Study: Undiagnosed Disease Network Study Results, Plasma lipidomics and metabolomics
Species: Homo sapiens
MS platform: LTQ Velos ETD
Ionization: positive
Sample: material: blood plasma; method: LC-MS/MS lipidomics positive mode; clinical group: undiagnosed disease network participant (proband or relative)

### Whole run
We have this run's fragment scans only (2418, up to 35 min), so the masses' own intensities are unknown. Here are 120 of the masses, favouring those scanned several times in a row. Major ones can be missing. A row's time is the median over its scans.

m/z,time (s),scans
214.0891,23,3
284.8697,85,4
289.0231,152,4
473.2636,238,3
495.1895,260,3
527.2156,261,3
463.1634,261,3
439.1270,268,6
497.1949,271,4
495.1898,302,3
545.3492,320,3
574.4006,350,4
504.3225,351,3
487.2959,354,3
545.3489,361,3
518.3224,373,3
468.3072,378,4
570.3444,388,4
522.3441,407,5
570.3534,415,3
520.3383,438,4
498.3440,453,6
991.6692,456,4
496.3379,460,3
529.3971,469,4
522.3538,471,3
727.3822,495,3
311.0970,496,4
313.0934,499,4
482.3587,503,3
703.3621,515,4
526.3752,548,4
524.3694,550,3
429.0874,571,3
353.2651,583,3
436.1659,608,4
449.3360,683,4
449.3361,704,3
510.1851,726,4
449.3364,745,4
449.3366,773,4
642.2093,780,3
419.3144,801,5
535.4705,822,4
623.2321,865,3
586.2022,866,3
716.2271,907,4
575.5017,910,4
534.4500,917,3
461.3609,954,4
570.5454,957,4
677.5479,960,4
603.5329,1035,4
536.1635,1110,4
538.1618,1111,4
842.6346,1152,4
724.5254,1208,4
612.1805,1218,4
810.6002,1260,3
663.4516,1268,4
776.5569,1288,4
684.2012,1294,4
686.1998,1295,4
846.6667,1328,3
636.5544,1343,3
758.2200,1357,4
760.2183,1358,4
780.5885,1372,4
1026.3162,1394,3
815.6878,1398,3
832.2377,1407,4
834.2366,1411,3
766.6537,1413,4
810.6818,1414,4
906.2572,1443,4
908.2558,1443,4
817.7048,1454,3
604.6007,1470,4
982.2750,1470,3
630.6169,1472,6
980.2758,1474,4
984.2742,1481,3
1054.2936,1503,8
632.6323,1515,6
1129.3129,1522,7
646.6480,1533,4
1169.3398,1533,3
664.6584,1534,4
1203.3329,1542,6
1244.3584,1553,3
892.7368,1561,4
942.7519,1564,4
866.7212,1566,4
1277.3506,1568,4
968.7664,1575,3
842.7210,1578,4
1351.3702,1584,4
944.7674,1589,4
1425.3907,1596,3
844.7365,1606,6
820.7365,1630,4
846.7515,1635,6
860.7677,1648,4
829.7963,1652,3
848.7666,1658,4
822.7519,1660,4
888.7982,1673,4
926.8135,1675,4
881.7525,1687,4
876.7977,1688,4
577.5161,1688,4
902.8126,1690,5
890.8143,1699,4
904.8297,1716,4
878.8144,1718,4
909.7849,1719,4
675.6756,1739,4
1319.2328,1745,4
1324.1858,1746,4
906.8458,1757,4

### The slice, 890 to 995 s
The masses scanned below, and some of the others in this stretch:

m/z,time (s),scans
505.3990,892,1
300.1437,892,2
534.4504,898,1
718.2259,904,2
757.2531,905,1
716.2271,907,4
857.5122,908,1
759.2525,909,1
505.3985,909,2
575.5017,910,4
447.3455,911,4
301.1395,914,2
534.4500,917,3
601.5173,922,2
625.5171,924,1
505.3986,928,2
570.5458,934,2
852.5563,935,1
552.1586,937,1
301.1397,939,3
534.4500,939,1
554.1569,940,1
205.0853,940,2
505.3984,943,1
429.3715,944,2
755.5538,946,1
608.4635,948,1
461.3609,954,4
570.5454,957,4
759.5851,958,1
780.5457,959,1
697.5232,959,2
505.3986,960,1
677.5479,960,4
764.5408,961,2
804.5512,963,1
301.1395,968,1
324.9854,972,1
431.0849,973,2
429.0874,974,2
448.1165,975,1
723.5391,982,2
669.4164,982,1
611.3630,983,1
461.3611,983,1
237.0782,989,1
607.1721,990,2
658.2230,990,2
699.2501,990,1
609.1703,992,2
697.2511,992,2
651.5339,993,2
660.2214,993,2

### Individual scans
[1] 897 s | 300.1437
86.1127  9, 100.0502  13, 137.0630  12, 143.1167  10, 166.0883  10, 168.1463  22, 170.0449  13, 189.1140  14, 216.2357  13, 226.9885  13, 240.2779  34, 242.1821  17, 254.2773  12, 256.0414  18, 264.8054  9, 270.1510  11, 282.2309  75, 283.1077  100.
Fragments with one fitting formula: 100.0502 C3H6N3O+.

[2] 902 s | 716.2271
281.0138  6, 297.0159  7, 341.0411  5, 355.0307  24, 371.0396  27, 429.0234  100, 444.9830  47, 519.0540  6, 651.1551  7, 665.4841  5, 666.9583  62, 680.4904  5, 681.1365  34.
Reads as siloxane background ion. A better scan would help confirm this.

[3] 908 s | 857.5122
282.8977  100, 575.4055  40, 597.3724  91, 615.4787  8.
Ion formula C43H79NaO13P+; adduct and structure open. Likely class: Glycerophospholipids. A better scan would help confirm this.
Peaks:
597.3724: C27H59NaO10P+
615.4787: C33H68NaO8+

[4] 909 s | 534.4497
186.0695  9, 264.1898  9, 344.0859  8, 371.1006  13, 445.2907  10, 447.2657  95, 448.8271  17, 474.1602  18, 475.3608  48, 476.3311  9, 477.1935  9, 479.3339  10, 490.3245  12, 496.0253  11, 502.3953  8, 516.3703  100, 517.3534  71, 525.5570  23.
Tentative composition C33H60NO4+. A better scan would help confirm this. Much of the strong signal is not assigned to this ion.

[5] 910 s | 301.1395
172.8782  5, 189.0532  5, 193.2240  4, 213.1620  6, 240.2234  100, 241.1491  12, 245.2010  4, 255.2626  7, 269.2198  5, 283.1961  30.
Ion formula C16H22NaO4+; adduct and structure open. This ion alone may not settle the call.

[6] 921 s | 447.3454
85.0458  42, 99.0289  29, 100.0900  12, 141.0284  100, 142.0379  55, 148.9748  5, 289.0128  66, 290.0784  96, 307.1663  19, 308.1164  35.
Tentative composition C28H47O4+. A better scan would help confirm this. Much of the strong signal is not assigned to this ion.

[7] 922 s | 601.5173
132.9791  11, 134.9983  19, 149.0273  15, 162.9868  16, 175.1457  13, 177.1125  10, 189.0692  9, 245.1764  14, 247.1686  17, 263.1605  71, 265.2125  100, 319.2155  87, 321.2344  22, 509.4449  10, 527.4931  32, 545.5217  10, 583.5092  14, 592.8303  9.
Tentative composition C39H69O4+. A better scan would help confirm this. Much of the strong signal is not assigned to this ion.

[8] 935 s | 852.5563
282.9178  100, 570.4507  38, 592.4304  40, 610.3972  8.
Tentative composition C43H83NO13P+. This ion alone may not settle the call. Much of the strong signal is not assigned to this ion.

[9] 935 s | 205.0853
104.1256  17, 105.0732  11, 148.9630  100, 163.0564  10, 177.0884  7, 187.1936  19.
Ion formula C12H13O3+; adduct and structure open. A better scan would help confirm this. Much of the strong signal is not assigned to this ion.

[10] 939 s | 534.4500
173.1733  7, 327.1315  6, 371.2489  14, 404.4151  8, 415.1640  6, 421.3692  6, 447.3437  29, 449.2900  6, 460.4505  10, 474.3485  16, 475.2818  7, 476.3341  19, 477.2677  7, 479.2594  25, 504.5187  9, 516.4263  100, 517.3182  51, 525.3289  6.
Tentative composition C33H60NO4+. A better scan would help confirm this. Much of the strong signal is not assigned to this ion.

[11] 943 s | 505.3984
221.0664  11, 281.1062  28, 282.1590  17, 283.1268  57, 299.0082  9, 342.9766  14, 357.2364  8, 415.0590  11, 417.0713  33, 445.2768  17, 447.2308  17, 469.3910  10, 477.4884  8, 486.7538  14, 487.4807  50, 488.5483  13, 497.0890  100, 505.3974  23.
Tentative composition C30H53N2O4+. A better scan would help confirm this. Much of the strong signal is not assigned to this ion.

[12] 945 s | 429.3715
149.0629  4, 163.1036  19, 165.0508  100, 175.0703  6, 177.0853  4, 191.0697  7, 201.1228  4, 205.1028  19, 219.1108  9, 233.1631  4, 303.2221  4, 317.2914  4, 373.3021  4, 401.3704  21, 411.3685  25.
Ion formula C29H49O2+; adduct and structure open. A better scan would help confirm this. Much of the strong signal is not assigned to this ion.

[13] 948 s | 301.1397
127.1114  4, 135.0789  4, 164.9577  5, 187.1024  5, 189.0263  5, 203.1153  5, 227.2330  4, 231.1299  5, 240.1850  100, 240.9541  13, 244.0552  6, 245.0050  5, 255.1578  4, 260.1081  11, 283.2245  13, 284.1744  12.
Tentative composition C16H22NaO4+. A better scan would help confirm this.

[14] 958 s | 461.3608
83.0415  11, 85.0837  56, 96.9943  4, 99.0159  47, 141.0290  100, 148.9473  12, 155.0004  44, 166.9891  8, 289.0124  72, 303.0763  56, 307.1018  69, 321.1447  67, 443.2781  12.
Tentative composition C29H49O4+. A better scan would help confirm this. Much of the strong signal is not assigned to this ion.

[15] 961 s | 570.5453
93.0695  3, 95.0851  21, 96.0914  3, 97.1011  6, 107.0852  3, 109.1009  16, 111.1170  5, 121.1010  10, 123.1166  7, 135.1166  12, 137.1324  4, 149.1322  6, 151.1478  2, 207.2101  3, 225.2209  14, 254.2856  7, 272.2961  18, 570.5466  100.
Fragments with one fitting formula: 151.1478 C11H19+, 149.1322 C11H17+, 137.1324 C10H17+, 135.1166 C10H15+, 123.1166 C9H15+, 121.1010 C9H13+, 111.1170 C8H15+, 109.1009 C8H13+, 107.0852 C8H11+, 97.1011 C7H13+, 95.0851 C7H11+, 93.0695 C7H9+.

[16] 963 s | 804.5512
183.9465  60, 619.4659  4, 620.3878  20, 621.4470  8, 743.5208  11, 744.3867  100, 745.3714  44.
Tentative composition C46H79NO8P+. A better scan would help confirm this. Much of the strong signal is not assigned to this ion.

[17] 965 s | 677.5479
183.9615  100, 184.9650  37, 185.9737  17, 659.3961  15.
Reads as inorganic or metal-containing ion.

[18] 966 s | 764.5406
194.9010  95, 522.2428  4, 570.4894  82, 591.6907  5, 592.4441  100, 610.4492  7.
Tentative composition C40H79NO10P+.

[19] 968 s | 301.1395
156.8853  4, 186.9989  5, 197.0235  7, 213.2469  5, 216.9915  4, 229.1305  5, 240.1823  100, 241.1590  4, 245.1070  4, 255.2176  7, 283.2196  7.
Ion formula C16H22NaO4+; adduct and structure open. This ion alone may not settle the call.

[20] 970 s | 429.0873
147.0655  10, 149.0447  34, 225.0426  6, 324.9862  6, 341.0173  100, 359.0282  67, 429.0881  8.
Reads as siloxane background ion.

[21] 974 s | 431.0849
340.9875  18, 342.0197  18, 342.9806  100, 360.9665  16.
Reads as inorganic or metal-containing ion. A better scan would help confirm this.

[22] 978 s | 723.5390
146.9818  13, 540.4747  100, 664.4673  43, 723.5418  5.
Tentatively the lipid SM 34:2;O2 (C39H77N2O6P, [M+Na]+).
Peaks:
146.9818: C2H5NaO4P+
664.4673: C36H68NNaO6P+ (C3H9N lost)
723.5418: C39H77N2NaO6P+ precursor

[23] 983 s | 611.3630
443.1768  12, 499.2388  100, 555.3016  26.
Tentative composition C40H52O3P+. Likely class: Benzene and substituted derivatives.
Ranked candidates for C40H51O3P [M+H]+:
CC(C)(C)c1ccc(OP(Oc2ccc(-c3ccccc3)cc2)Oc2ccc(C(C)(C)C)cc2C(C)(C)C)c(C(C)(C)C)c1 (in silico), p=0.10
something else, p=0.90
Peaks:
443.1768: C28H28O3P+
499.2388: C32H36O3P+
555.3016: C36H44O3P+ (C4H8 lost)

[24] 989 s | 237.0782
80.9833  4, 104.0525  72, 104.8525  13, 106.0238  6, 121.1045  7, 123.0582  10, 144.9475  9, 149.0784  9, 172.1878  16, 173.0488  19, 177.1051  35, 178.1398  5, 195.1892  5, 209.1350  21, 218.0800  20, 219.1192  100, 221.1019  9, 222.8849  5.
Tentative composition C12H14ClN2O+. A better scan would help confirm this. Much of the strong signal is not assigned to this ion.

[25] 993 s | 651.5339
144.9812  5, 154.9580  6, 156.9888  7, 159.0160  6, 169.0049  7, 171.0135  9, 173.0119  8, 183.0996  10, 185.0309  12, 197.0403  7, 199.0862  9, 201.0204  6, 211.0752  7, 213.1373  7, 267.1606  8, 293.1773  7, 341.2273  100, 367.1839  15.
Ion formula C43H71O4+; adduct and structure open. A better scan would help confirm this.

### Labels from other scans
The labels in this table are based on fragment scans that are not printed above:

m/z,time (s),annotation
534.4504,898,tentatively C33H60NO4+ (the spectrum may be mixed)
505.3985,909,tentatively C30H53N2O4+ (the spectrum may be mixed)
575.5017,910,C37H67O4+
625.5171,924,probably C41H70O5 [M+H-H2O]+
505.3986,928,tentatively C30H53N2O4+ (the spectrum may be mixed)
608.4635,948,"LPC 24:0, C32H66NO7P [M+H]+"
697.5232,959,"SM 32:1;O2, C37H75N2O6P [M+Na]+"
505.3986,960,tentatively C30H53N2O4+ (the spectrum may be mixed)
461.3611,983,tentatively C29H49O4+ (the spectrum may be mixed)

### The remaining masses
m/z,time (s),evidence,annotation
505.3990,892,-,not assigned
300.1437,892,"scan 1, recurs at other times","not assigned (perhaps background, or a peak's tail)"
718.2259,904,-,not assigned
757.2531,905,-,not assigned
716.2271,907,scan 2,probably a siloxane background ion
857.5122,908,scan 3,probably C43H79NaO13P+
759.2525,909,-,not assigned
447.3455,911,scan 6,tentatively C28H47O4+ (the spectrum may be mixed)
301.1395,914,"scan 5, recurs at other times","probably C16H22NaO4+ (perhaps background, or a peak's tail)"
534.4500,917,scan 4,tentatively C33H60NO4+ (the spectrum may be mixed)
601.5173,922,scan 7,tentatively C39H69O4+ (the spectrum may be mixed)
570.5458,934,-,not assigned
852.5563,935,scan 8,tentatively C43H83NO13P+ (the spectrum may be mixed)
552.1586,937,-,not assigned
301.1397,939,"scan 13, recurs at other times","tentatively C16H22NaO4+ (perhaps background, or a peak's tail)"
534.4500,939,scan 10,tentatively C33H60NO4+ (the spectrum may be mixed)
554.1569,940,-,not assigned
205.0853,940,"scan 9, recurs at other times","probably C12H13O3+ (the spectrum may be mixed) (perhaps background, or a peak's tail)"
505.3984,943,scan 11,tentatively C30H53N2O4+ (the spectrum may be mixed)
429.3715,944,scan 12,probably C29H49O2+ (the spectrum may be mixed)
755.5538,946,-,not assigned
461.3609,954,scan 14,tentatively C29H49O4+ (the spectrum may be mixed)
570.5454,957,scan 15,not assigned
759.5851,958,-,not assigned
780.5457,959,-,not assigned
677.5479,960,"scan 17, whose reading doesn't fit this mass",not assigned
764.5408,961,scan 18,tentatively C40H79NO10P+
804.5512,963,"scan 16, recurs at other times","tentatively C46H79NO8P+ (the spectrum may be mixed) (perhaps background, or a peak's tail)"
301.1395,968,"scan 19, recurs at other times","probably C16H22NaO4+ (perhaps background, or a peak's tail)"
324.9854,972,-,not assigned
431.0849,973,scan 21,probably an inorganic or metal-containing ion
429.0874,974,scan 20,probably a siloxane background ion
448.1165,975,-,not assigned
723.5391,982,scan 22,"tentatively SM 34:2;O2, C39H77N2O6P [M+Na]+"
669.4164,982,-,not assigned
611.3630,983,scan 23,tentatively C40H52O3P+
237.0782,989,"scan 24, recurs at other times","tentatively C12H14ClN2O+ (the spectrum may be mixed) (perhaps background, or a peak's tail)"
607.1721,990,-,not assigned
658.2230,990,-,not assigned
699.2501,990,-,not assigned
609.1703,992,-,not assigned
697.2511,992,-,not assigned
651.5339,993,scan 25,probably C43H71O4+
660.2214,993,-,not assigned